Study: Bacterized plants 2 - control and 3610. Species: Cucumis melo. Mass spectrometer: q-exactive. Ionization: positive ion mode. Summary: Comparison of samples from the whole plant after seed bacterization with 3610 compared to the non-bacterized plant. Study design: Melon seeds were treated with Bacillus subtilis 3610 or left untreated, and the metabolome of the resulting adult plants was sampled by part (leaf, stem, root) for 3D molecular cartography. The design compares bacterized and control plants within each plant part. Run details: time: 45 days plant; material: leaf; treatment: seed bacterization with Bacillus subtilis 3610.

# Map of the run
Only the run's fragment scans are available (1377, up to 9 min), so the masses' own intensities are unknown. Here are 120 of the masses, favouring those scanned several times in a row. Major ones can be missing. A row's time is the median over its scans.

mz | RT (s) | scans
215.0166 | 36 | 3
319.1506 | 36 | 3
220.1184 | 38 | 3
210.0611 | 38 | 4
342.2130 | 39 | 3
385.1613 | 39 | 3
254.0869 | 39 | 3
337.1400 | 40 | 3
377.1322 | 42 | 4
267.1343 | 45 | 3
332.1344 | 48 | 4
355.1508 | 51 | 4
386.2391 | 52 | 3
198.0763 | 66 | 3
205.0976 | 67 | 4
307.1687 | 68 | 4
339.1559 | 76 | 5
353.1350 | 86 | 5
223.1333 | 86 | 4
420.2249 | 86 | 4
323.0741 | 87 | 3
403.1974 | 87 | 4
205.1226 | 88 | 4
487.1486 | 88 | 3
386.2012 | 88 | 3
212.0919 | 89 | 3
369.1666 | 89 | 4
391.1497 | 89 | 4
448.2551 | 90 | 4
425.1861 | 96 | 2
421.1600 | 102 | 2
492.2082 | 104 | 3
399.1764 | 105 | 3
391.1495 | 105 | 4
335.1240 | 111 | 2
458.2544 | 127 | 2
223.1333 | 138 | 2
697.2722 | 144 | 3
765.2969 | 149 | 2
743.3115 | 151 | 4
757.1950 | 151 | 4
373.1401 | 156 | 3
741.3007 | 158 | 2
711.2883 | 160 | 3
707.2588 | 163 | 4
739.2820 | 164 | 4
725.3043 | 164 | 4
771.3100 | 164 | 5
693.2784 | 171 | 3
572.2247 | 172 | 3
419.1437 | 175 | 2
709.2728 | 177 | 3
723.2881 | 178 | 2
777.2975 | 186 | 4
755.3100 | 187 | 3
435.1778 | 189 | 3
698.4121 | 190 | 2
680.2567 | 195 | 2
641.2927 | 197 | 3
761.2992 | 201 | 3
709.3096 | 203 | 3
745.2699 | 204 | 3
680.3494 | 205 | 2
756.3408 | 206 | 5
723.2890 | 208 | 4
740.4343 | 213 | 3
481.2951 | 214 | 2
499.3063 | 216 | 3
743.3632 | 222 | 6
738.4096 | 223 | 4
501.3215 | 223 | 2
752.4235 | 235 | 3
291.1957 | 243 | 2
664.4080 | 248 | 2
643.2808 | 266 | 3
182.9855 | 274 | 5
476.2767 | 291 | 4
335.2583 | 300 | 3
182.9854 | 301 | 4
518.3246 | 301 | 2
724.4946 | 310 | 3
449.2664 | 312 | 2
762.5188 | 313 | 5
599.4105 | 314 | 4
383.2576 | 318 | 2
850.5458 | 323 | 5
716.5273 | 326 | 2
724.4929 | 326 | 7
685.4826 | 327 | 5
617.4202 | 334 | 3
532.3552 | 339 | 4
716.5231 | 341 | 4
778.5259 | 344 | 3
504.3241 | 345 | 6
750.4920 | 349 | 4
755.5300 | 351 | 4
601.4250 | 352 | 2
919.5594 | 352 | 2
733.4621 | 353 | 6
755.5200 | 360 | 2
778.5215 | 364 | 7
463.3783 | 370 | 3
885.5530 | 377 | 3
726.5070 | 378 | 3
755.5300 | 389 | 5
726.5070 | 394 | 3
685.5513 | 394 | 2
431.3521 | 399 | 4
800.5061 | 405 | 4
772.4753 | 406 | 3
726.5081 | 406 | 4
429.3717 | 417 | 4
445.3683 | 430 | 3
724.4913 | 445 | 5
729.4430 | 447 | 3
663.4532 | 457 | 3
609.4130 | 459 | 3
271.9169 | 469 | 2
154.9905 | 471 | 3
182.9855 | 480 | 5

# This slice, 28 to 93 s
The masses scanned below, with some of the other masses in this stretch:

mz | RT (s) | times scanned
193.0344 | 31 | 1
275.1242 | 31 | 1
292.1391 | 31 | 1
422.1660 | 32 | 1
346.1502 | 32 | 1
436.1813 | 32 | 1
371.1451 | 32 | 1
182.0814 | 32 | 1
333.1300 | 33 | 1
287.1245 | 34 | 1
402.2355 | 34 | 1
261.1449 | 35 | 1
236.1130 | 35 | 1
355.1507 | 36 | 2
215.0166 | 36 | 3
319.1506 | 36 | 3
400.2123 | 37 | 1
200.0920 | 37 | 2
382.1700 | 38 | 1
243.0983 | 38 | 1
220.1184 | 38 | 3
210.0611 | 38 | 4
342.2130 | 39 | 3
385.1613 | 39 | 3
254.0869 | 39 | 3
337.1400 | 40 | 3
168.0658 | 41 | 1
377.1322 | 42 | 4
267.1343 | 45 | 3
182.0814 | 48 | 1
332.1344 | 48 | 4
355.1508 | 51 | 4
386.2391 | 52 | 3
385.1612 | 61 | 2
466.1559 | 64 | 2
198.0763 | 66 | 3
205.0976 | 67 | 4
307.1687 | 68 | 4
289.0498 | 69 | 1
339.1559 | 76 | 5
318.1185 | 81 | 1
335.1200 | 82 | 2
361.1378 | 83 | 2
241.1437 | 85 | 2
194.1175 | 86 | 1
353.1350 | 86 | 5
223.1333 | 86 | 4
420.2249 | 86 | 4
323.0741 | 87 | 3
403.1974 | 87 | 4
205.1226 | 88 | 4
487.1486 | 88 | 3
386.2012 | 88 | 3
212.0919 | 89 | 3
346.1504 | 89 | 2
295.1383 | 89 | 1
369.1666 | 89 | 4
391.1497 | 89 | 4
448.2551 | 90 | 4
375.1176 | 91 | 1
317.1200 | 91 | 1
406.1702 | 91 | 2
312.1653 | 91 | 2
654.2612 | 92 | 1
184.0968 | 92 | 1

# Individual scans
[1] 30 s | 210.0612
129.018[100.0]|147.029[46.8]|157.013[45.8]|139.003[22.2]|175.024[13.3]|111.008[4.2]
C6H8O7, seen as [M+NH4]+. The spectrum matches Citric acid, OC(CC(=O)O)(CC(=O)O)C(=O)O (MSI level 2).
Peak formulas, by exact mass:
m/z 111.008 C5H3O3+
m/z 129.018 C5H5O4+
m/z 147.029 C5H7O5+ (CH5NO2 lost)
m/z 157.013 C6H5O5+ (2 H2O + NH3 lost)
m/z 175.024 C6H7O6+ (H2O + NH3 lost)

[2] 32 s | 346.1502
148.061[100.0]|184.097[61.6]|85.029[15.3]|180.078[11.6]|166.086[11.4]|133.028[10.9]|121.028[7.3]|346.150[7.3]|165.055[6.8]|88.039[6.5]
Best ion formula, uncertain: C15H24NO8+. This ion alone may not settle the call.
Peak formulas, by exact mass:
m/z 85.029 C4H5O2+
m/z 88.039 C3H6NO2+
m/z 121.028 C7H5O2+
m/z 133.028 C8H5O2+
m/z 148.061 C5H10NO4+ (C10H14O4 lost)
m/z 165.055 C9H9O3+ (C6H15NO5 lost)
m/z 166.086 C9H12NO2+ (C6H12O6 lost)
m/z 180.078 C10H12O3+•
m/z 184.097 C9H14NO3+ (C6H10O5 lost)
m/z 346.150 C15H24NO8+ (precursor)

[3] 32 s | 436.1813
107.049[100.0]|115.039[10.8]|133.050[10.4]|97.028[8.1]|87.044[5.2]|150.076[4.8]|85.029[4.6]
C18H30NO11+; most likely C18H26O11 as [M+NH4]+. No structure assigned.
Peak formulas, by exact mass:
m/z 85.029 C4H5O2+
m/z 87.044 C4H7O2+
m/z 97.028 C5H5O2+
m/z 107.049 C7H7O+
m/z 115.039 C5H7O3+
m/z 133.050 C5H9O4+
m/z 150.076 C5H12NO4+
Chance of each structure for C18H26O11 [M+NH4]+:
OCc1ccccc1OC1OC(COC2OCC(O)(CO)C2O)C(O)C(O)C1O: 7%
OCc1ccc(OC2OC(COC3OCC(O)(CO)C3O)C(O)C(O)C2O)cc1: 7%
OCC1(O)COC(OCC2OC(OCc3ccc(O)cc3)C(O)C(O)C2O)C1O: 6%
OCC1OC(OCc2ccc(O)cc2)C(O)C(O)C1(O)C1OCC(O)(CO)C1O: 4%
other: 76%

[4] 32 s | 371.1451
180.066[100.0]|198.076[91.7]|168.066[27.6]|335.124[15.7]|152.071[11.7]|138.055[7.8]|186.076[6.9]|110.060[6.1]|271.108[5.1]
C16H23N2O8+; most likely C16H22N2O8 as [M+H]+. No structure assigned.
Peak formulas, by exact mass:
m/z 110.060 C6H8NO+
m/z 138.055 C7H8NO2+
m/z 152.071 C8H10NO2+
m/z 168.066 C8H10NO3+
m/z 180.066 C9H10NO3+ (C7H13NO5 lost)
m/z 186.076 C8H12NO4+ (C8H11NO4 lost)
m/z 198.076 C9H12NO4+ (C7H11NO4 lost)
m/z 271.108 C15H15N2O3+
m/z 335.124 C16H19N2O6+ (2 H2O lost)

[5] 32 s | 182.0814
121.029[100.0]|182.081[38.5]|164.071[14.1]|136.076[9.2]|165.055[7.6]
The ion is C9H12NO3+.
Peak formulas, by exact mass:
m/z 121.029 C7H5O2+ (C2H7NO lost)
m/z 136.076 C8H10NO+ (CH2O2 lost)
m/z 164.071 C9H10NO2+ (H2O lost)
m/z 165.055 C9H9O3+ (NH3 lost)
m/z 182.081 C9H12NO3+ (precursor)

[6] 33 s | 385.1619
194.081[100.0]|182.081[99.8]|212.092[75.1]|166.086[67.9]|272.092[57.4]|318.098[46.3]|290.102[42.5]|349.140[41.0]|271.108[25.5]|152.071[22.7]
Candidate ion formulas, none certain: C17H25N2O8+, score 0.26. Precursor loses 2 H2O to 349.140, C8H13NO5 to 182.081. Small ions: 166.086 C9H12NO2+, 152.071 C8H10NO2+.

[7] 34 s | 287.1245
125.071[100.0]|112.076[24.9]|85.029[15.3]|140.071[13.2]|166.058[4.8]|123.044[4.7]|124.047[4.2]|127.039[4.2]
C12H19N2O6+; most likely C12H18N2O6 as [M+H]+. No structure assigned.
Peak formulas, by exact mass:
m/z 85.029 C4H5O2+
m/z 112.076 C6H10NO+ (C6H9NO5 lost)
m/z 123.044 C7H7O2+ (C5H12N2O4 lost)
m/z 125.071 C6H9N2O+ (C6H10O5 lost)
m/z 127.039 C6H7O3+ (C6H12N2O3 lost)
m/z 140.071 C7H10NO2+ (C5H9NO4 lost)

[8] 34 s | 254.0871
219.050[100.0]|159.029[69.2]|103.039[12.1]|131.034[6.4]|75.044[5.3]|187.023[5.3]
C8H16NO8+; most likely C8H12O8 as [M+NH4]+. No structure assigned.
Peak formulas, by exact mass:
m/z 75.044 C3H7O2+ (C5H9NO6 lost)
m/z 103.039 C4H7O3+ (C4H9NO5 lost)
m/z 131.034 C5H7O4+ (C3H9NO4 lost)
m/z 159.029 C6H7O5+
m/z 187.023 C7H7O6+
m/z 219.050 C8H11O7+ (H2O + NH3 lost)
Chance of each structure for C8H12O8 [M+NH4]+:
COC(=O)C(O)C(O)(C(=O)OC)C(=O)OC (in silico): 13%
COC(=O)C(O)C(O)(CC(=O)O)C(=O)OC: 9%
other: 78%

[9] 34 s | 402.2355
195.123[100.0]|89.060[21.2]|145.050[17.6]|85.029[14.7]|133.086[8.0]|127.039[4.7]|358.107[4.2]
Small ions: 145.050 C6H9O4+, 133.086 C6H13O3+, 89.060 C4H9O2+, 85.029 C4H5O2+. Often a marker: 89.060 (polyethylene glycol unit); isomers are possible.

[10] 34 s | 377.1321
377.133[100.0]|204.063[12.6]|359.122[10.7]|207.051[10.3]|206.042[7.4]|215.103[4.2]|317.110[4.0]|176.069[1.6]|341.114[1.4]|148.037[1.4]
Candidate ion formulas, none certain: C16H22N2NaO7+, score 0.60; C13H26KN2O8+, score 0.38. Top candidate: [M+Na]+ of C16H22N2O7. Under C16H22N2NaO7+: assigned ions: 359.122 C16H20N2NaO6+, 215.103 C9H15N2O4+, 207.051 C7H11O7+, 206.042 C8H9NNaO4+, 204.063 C9H11NNaO3+, 176.069 C8H11NNaO2+, 148.037 C6H7NNaO2+. Precursor loses H2O to 359.122, C2H4O2 to 317.110.

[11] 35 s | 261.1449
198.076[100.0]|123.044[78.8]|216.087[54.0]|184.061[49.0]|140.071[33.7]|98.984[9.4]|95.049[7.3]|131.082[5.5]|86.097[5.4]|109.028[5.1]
The ion is C11H21N2O5+.
Peak formulas, by exact mass:
m/z 86.097 C5H12N+ (C6H9NO5 lost)
m/z 95.049 C6H7O+ (C5H14N2O4 lost)
m/z 109.028 C6H5O2+
m/z 123.044 C7H7O2+
m/z 131.082 C5H11N2O2+ (C6H10O3 lost)
m/z 140.071 C7H10NO2+ (C4H11NO3 lost)
m/z 184.061 C8H10NO4+
m/z 198.076 C9H12NO4+
m/z 216.087 C9H14NO5+ (C2H7N lost)

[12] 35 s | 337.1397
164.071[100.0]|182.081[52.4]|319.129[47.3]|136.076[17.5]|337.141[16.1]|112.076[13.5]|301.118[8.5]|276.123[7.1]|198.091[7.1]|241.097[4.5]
The ion is C16H21N2O6+.
Peak formulas, by exact mass:
m/z 112.076 C6H10NO+
m/z 136.076 C8H10NO+
m/z 164.071 C9H10NO2+ (C7H11NO4 lost)
m/z 182.081 C9H12NO3+ (C7H9NO3 lost)
m/z 198.091 C13H12NO+ (C3H9NO5 lost)
m/z 241.097 C14H13N2O2+
m/z 276.123 C15H18NO4+ (CH3NO2 lost)
m/z 301.118 C16H17N2O4+ (2 H2O lost)
m/z 319.129 C16H19N2O5+ (H2O lost)
m/z 337.141 C16H21N2O6+ (precursor)

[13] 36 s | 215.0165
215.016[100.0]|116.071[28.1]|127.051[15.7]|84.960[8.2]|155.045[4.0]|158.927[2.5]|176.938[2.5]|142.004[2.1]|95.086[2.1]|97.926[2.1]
Appears at about the same time as scan 1, and the two masses fit one molecule, C6H8O7, as [M+NH4]+ there and [M+Na]+ here. Without that clue: Reads as inorganic or metal-containing ion. A better scan would help confirm this.

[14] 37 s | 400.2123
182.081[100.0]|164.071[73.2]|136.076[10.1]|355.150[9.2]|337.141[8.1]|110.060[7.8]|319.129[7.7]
Candidate ion formulas, none certain: C23H30NO5+, score 0.82. Under C23H30NO5+: fragments: 182.081 C9H12NO3+, 164.071 C9H10NO2+, 136.076 C8H10NO+, 110.060 C6H8NO+.

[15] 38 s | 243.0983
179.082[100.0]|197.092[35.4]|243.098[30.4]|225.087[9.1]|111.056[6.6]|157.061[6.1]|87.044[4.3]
C10H15N2O5+; most likely C10H14N2O5 as [M+H]+. No structure assigned.
Peak formulas, by exact mass:
m/z 87.044 C4H7O2+ (C6H8N2O3 lost)
m/z 111.056 C5H7N2O+ (C5H8O4 lost)
m/z 157.061 C6H9N2O3+ (C4H6O2 lost)
m/z 179.082 C9H11N2O2+ (CH2O2 + H2O lost)
m/z 197.092 C9H13N2O3+ (CH2O2 lost)
m/z 225.087 C10H13N2O4+ (H2O lost)
m/z 243.098 C10H15N2O5+ (precursor)

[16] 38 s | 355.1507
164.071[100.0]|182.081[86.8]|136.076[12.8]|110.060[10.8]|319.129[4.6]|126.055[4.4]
The ion is C16H23N2O7+. This ion alone may not settle the call.
Peak formulas, by exact mass:
m/z 110.060 C6H8NO+
m/z 126.055 C6H8NO2+
m/z 136.076 C8H10NO+
m/z 164.071 C9H10NO2+ (C7H13NO5 lost)
m/z 182.081 C9H12NO3+ (C7H11NO4 lost)
m/z 319.129 C16H19N2O5+ (2 H2O lost)

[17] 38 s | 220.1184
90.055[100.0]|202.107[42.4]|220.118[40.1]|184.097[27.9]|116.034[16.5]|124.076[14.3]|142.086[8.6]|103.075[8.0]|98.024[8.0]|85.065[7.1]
pantothenic acid, C9H17NO5, [M+H]+, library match (level 2). SMILES CC(C)(CO)C(O)C(=O)NCCC(=O)O.
Peak formulas, by exact mass:
m/z 85.065 C5H9O+ (C4H9NO4 lost)
m/z 90.055 C3H8NO2+ (C6H10O3 lost)
m/z 98.024 C4H4NO2+
m/z 103.075 C5H11O2+ (*C(O)C(C)(C)CO)
m/z 116.034 C4H6NO3+ (*C(=O)NCCC(=O)O)
m/z 124.076 C7H10NO+
m/z 142.086 C7H12NO2+ (C2H6O3 lost)
m/z 184.097 C9H14NO3+ (2 H2O lost)
m/z 202.107 C9H16NO4+ (H2O lost)
m/z 220.118 C9H18NO5+ (precursor)

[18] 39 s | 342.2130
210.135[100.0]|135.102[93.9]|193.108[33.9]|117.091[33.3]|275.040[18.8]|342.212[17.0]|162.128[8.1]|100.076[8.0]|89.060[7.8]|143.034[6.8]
Best ion formula, uncertain: C14H32NO8+. This ion alone may not settle the call.

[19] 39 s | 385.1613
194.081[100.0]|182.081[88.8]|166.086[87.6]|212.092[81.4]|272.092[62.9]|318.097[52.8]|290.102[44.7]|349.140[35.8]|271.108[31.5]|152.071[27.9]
Candidate ion formulas, none certain: C17H25N2O8+, score 0.87. Top candidate: [M+H]+ of C17H24N2O8. Under C17H25N2O8+: assigned ions: 349.140 C17H21N2O6+, 318.097 C16H16NO6+, 290.102 C15H16NO5+, 272.092 C15H14NO4+, 271.108 C15H15N2O3+, 212.092 C10H14NO4+, 194.081 C10H12NO3+, 182.081 C9H12NO3+, 166.086 C9H12NO2+, 152.071 C8H10NO2+. Precursor loses 2 H2O to 349.140, C8H13NO5 to 182.081.

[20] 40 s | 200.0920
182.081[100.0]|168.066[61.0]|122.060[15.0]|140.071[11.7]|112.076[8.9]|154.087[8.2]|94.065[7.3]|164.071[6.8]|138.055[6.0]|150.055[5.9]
The ion is C9H14NO4+.
Peak formulas, by exact mass:
m/z 94.065 C6H8N+ (C3H6O4 lost)
m/z 112.076 C6H10NO+ (C3H4O3 lost)
m/z 122.060 C7H8NO+ (C2H6O3 lost)
m/z 138.055 C7H8NO2+ (C2H6O2 lost)
m/z 140.071 C7H10NO2+ (C2H4O2 lost)
m/z 150.055 C8H8NO2+
m/z 154.087 C8H12NO2+ (CH2O2 lost)
m/z 164.071 C9H10NO2+ (2 H2O lost)
m/z 168.066 C8H10NO3+ (CH4O lost)
m/z 182.081 C9H12NO3+ (H2O lost)

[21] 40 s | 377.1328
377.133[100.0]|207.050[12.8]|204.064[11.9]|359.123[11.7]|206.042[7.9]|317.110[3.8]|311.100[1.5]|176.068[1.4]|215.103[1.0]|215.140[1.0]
Precursor loses H2O to 359.123.

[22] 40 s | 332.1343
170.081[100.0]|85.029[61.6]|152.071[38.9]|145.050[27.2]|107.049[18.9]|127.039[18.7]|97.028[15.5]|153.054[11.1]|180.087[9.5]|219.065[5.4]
The ion is C14H22NO8+.
Peak formulas, by exact mass:
m/z 85.029 C4H5O2+
m/z 97.028 C5H5O2+
m/z 107.049 C7H7O+
m/z 127.039 C6H7O3+
m/z 145.050 C6H9O4+ (C8H13NO4 lost)
m/z 152.071 C8H10NO2+ (C6H12O6 lost)
m/z 153.054 C8H9O3+ (C6H13NO5 lost)
m/z 170.081 C8H12NO3+ (C6H10O5 lost)
m/z 180.087 C6H14NO5+ (C8H8O3 lost)
m/z 219.065 C12H11O4+

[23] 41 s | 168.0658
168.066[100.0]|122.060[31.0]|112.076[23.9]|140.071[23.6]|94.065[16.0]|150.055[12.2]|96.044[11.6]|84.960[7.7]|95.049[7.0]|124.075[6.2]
The ion is C8H10NO3+.
Peak formulas, by exact mass:
m/z 94.065 C6H8N+ (C2H2O3 lost)
m/z 95.049 C6H7O+ (C2H3NO2 lost)
m/z 96.044 C5H6NO+ (C3H4O2 lost)
m/z 112.076 C6H10NO+ (C2O2 lost)
m/z 122.060 C7H8NO+ (CH2O2 lost)
m/z 124.075 C7H10NO+ (CO2 lost)
m/z 140.071 C7H10NO2+ (CO lost)
m/z 150.055 C8H8NO2+ (H2O lost)
m/z 168.066 C8H10NO3+ (precursor)

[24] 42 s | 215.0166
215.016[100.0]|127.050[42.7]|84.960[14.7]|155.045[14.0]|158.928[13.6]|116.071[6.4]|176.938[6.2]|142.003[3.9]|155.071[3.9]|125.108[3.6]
Appears at about the same time as scan 1, and together they fit one molecule, C6H8O7, as [M+NH4]+ there and [M+Na]+ here. Without that clue: Reads as inorganic or metal-containing ion. A better scan would help confirm this.

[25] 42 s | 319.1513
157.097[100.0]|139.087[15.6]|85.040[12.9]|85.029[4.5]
Best ion formula, uncertain: C13H23N2O7+.
Peak formulas, by exact mass:
m/z 85.029 C4H5O2+
m/z 85.040 C3H5N2O+
m/z 139.087 C7H11N2O+ (C6H12O6 lost)
m/z 157.097 C7H13N2O2+ (C6H10O5 lost)

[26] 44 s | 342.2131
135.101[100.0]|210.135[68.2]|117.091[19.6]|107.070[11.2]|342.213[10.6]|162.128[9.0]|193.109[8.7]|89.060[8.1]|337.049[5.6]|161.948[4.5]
Best ion formula, uncertain: C14H32NO8+. This ion alone may not settle the call.
Peak formulas, by exact mass:
m/z 89.060 C4H9O2+
m/z 107.070 C4H11O3+
m/z 117.091 C6H13O2+
m/z 135.101 C6H15O3+
m/z 162.128 C11H16N+
m/z 210.135 C8H20NO5+ (C6H12O3 lost)
m/z 342.213 C14H32NO8+ (precursor)

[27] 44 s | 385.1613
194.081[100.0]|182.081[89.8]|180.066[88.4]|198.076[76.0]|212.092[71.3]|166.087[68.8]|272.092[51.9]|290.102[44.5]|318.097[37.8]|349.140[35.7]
Candidate ion formulas, none certain: C17H25N2O8+, score 0.87. Top candidate: [M+H]+ of C17H24N2O8. Under C17H25N2O8+: fragment formulas: 349.140 C17H21N2O6+, 318.097 C16H16NO6+, 290.102 C15H16NO5+, 272.092 C15H14NO4+, 212.092 C10H14NO4+, 198.076 C9H12NO4+, 194.081 C10H12NO3+, 182.081 C9H12NO3+, 180.066 C9H10NO3+, 166.087 C9H12NO2+. Precursor loses 2 H2O to 349.140, C8H13NO5 to 182.081.

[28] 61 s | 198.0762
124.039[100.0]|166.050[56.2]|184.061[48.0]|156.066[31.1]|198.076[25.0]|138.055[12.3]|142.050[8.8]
The ion is C9H12NO4+.
Peak formulas, by exact mass:
m/z 124.039 C6H6NO2+ (C3H6O2 lost)
m/z 138.055 C7H8NO2+ (C2H4O2 lost)
m/z 142.050 C6H8NO3+ (C3H4O lost)
m/z 156.066 C7H10NO3+ (C2H2O lost)
m/z 166.050 C8H8NO3+ (CH4O lost)
m/z 184.061 C8H10NO4+ (CH2 lost)
m/z 198.076 C9H12NO4+ (precursor)

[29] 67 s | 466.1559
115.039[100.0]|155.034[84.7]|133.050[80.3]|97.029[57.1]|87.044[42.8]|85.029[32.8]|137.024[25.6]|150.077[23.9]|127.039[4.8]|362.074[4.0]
The ion is C18H28NO13+.
Peak formulas, by exact mass:
m/z 85.029 C4H5O2+
m/z 87.044 C4H7O2+
m/z 97.029 C5H5O2+
m/z 115.039 C5H7O3+
m/z 127.039 C6H7O3+
m/z 133.050 C5H9O4+
m/z 137.024 C7H5O3+
m/z 150.077 C5H12NO4+
m/z 155.034 C7H7O4+

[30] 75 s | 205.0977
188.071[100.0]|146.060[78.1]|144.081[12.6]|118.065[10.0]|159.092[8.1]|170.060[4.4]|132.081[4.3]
Level 2: Tryptophan | C11H12N2O2 | [M+H]+ | NC(Cc1c[nH]c2ccccc12)C(=O)O The isomer O=C(O)CNCc1c[nH]c2ccccc12 fits about as well.
Peak formulas, by exact mass:
m/z 118.065 C8H8N+ (C3H5NO2 lost)
m/z 132.081 C9H10N+ (C2H3NO2 lost)
m/z 144.081 C10H10N+ (CH3NO2 lost)
m/z 146.060 C9H8NO+ (C2H5NO lost)
m/z 159.092 C10H11N2+ (CH2O2 lost)
m/z 170.060 C11H8NO+ (H2O + NH3 lost)
m/z 188.071 C11H10NO2+ (NH3 lost)

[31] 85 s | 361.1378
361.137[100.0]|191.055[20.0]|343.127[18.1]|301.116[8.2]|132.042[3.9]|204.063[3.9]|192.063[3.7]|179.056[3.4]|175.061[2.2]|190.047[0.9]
C16H22N2NaO6+; most likely C16H22N2O6 as [M+Na]+. No structure assigned. This ion alone may not settle the call.
Peak formulas, by exact mass:
m/z 132.042 C6H7NNaO+
m/z 175.061 C7H11O5+ (C9H11N2NaO lost)
m/z 179.056 C6H11O6+ (C10H11N2Na lost)
m/z 190.047 C8H9NNaO3+ (C8H13NO3 lost)
m/z 191.055 C7H11O6+ (C9H11N2Na lost)
m/z 192.063 C8H11NNaO3+ (C8H11NO3 lost)
m/z 204.063 C9H11NNaO3+ (C7H11NO3 lost)
m/z 301.116 C14H18N2NaO4+ (C2H4O2 lost)
m/z 343.127 C16H20N2NaO5+ (H2O lost)
m/z 361.137 C16H22N2NaO6+ (precursor)

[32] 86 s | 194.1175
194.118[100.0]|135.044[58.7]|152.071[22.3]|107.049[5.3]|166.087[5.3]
The ion is C11H16NO2+.
Peak formulas, by exact mass:
m/z 107.049 C7H7O+ (C4H9NO lost)
m/z 135.044 C8H7O2+ (C3H9N lost)
m/z 152.071 C8H10NO2+ (C3H6 lost)
m/z 166.087 C9H12NO2+ (C2H4 lost)
m/z 194.118 C11H16NO2+ (precursor)

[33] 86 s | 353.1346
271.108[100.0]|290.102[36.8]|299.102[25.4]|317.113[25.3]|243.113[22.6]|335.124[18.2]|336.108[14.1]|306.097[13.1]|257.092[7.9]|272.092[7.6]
C16H21N2O7+; most likely C16H20N2O7 as [M+H]+. No structure assigned.
Peak formulas, by exact mass:
m/z 243.113 C14H15N2O2+ (C2H6O5 lost)
m/z 257.092 C14H13N2O3+
m/z 271.108 C15H15N2O3+
m/z 272.092 C15H14NO4+
m/z 290.102 C15H16NO5+ (CH5NO2 lost)
m/z 299.102 C16H15N2O4+ (3 H2O lost)
m/z 306.097 C15H16NO6+ (CH5NO lost)
m/z 317.113 C16H17N2O5+ (2 H2O lost)
m/z 335.124 C16H19N2O6+ (H2O lost)
m/z 336.108 C16H18NO7+ (NH3 lost)

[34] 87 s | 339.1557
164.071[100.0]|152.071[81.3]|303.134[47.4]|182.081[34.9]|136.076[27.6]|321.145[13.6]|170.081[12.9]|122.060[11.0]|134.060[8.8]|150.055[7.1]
The ion is C16H23N2O6+.
Peak formulas, by exact mass:
m/z 122.060 C7H8NO+
m/z 134.060 C8H8NO+
m/z 136.076 C8H10NO+
m/z 150.055 C8H8NO2+ (C8H15NO4 lost)
m/z 152.071 C8H10NO2+ (C8H13NO4 lost)
m/z 164.071 C9H10NO2+ (C7H13NO4 lost)
m/z 170.081 C8H12NO3+ (C8H11NO3 lost)
m/z 182.081 C9H12NO3+ (C7H11NO3 lost)
m/z 303.134 C16H19N2O4+ (2 H2O lost)
m/z 321.145 C16H21N2O5+ (H2O lost)

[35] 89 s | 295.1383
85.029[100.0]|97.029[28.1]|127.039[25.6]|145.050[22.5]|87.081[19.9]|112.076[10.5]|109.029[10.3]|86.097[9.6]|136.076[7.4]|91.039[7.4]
C12H23O8+; most likely C12H22O8 as [M+H]+. No structure assigned.
Peak formulas, by exact mass:
m/z 85.029 C4H5O2+
m/z 87.081 C5H11O+
m/z 91.039 C3H7O3+
m/z 97.029 C5H5O2+
m/z 109.029 C6H5O2+
m/z 127.039 C6H7O3+
m/z 145.050 C6H9O4+ (C6H14O4 lost)

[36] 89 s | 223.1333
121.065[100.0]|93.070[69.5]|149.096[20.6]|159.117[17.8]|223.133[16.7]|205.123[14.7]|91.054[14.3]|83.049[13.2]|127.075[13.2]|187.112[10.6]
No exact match. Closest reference: a known compound, CC(=O)CCCCC(=O)CCCCC(=O)O ([M+H-H2O]+ 211.1329), shifted by +12.0000 (+C). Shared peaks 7, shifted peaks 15. That gives C13H19O3+. The link is tentative.
Peak formulas, by exact mass:
m/z 83.049 C5H7O+ (C8H12O2 lost)
m/z 91.054 C7H7+ (C6H12O3 lost)
m/z 93.070 C7H9+ (C6H10O3 lost)
m/z 121.065 C8H9O+ (C5H10O2 lost)
m/z 127.075 C7H11O2+ (C6H8O lost)
m/z 159.117 C12H15+ (CH2O2 + H2O lost)
m/z 187.112 C13H15O+ (2 H2O lost)
m/z 205.123 C13H17O2+ (H2O lost)
m/z 223.133 C13H19O3+ (precursor)

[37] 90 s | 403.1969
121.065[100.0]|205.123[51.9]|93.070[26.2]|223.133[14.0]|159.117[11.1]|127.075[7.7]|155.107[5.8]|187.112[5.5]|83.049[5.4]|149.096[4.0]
C19H31O9+; most likely C19H30O9 as [M+H]+. No structure assigned.
Peak formulas, by exact mass:
m/z 83.049 C5H7O+
m/z 93.070 C7H9+
m/z 121.065 C8H9O+
m/z 127.075 C7H11O2+
m/z 149.096 C10H13O+
m/z 155.107 C9H15O2+
m/z 159.117 C12H15+
m/z 187.112 C13H15O+
m/z 205.123 C13H17O2+ (C6H14O7 lost)
m/z 223.133 C13H19O3+ (C6H12O6 lost)

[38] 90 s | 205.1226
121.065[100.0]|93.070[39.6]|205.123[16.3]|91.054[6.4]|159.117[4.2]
The ion is C13H17O2+.
Peak formulas, by exact mass:
m/z 91.054 C7H7+ (C6H10O2 lost)
m/z 93.070 C7H9+ (C6H8O2 lost)
m/z 121.065 C8H9O+ (C5H8O lost)
m/z 159.117 C12H15+ (CH2O2 lost)
m/z 205.123 C13H17O2+ (precursor)

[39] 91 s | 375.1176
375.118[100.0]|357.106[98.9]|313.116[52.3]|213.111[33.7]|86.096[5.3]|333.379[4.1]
C16H20N2NaO7+; most likely C16H20N2O7 as [M+Na]+. No structure assigned. This ion alone may not settle the call.
Peak formulas, by exact mass:
m/z 86.096 C5H12N+
m/z 313.116 C15H18N2NaO4+ (CH2O3 lost)
m/z 357.106 C16H18N2NaO6+ (H2O lost)
m/z 375.118 C16H20N2NaO7+ (precursor)

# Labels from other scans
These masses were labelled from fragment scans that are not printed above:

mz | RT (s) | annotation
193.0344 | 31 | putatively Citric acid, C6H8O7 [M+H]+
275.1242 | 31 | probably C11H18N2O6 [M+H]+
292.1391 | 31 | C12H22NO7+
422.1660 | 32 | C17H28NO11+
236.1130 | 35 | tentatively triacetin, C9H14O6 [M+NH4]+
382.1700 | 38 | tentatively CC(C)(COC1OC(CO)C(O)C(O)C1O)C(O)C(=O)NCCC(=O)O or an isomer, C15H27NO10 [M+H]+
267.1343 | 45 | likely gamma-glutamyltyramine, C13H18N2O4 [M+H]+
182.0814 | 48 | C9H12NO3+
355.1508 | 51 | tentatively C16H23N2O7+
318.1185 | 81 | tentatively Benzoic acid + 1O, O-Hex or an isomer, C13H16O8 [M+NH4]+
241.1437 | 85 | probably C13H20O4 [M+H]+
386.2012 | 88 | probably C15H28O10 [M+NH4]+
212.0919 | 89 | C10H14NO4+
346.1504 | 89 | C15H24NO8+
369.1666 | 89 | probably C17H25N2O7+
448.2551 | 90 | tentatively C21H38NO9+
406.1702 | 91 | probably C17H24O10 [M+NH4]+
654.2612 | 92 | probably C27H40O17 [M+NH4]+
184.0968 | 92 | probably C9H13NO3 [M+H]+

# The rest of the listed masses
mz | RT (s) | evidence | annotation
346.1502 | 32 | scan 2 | tentatively C15H24NO8+
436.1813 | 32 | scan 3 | probably C18H26O11 [M+NH4]+
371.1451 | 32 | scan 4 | probably C16H22N2O8 [M+H]+
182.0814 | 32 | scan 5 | C9H12NO3+
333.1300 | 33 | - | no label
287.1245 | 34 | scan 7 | probably C12H18N2O6 [M+H]+
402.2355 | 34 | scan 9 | no label
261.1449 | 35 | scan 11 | C11H21N2O5+
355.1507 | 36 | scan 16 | probably C16H23N2O7+
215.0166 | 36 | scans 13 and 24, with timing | probably [M+Na]+ of the molecule that gives 210.0611 (putatively Citric acid)
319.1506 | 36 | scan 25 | tentatively C13H23N2O7+
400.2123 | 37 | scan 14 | no label
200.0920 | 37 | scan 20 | C9H14NO4+
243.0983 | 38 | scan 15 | probably C10H14N2O5 [M+H]+
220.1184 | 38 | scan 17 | putatively pantothenic acid, C9H17NO5 [M+H]+
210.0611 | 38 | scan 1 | putatively Citric acid, C6H8O7 [M+NH4]+
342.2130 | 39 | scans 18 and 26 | tentatively C14H32NO8+
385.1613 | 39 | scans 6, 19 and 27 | no label
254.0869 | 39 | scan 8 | probably C8H12O8 [M+NH4]+
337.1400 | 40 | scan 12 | C16H21N2O6+
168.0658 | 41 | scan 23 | C8H10NO3+
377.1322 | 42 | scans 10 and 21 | no label
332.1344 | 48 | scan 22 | C14H22NO8+
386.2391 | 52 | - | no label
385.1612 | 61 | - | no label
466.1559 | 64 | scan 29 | C18H28NO13+
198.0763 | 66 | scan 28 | C9H12NO4+
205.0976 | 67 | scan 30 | putatively Tryptophan or an isomer, C11H12N2O2 [M+H]+
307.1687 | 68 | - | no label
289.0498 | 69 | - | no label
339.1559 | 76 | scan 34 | C16H23N2O6+
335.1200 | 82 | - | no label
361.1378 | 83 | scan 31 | probably C16H22N2O6 [M+Na]+
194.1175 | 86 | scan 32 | C11H16NO2+
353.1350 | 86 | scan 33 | probably C16H20N2O7 [M+H]+
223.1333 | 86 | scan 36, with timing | probably [M+H-H2O]+ of the molecule that gives 241.1437 (C13H20O4)
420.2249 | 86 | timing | probably [M+NH4]+ of the molecule that gives 403.1974 (C19H30O9)
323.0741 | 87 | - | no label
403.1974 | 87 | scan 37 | probably C19H30O9 [M+H]+
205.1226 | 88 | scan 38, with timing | probably [M+H-2H2O]+ of the molecule that gives 241.1437 (C13H20O4)
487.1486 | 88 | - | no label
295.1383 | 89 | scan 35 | probably C12H22O8 [M+H]+
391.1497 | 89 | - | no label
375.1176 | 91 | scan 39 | probably C16H20N2O7 [M+Na]+
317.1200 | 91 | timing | probably [M+Na]+ of the molecule that gives 295.1383 (C12H22O8)
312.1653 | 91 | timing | probably [M+NH4]+ of the molecule that gives 295.1383 (C12H22O8)

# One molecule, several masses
- At 38 s, 2 masses probably come from one molecule, putatively Citric acid (C6H8O7): 210.0611 [M+NH4]+ and 215.0166 [M+Na]+.
- At 85 s, 3 masses probably come from one molecule, C13H20O4: 241.1437 [M+H]+, 223.1333 [M+H-H2O]+ and 205.1226 [M+H-2H2O]+.
- At 87 s, 2 masses probably come from one molecule, C19H30O9: 403.1974 [M+H]+ and 420.2249 [M+NH4]+.
- At 89 s, 3 masses probably come from one molecule, C12H22O8: 295.1383 [M+H]+, 317.1200 [M+Na]+ and 312.1653 [M+NH4]+.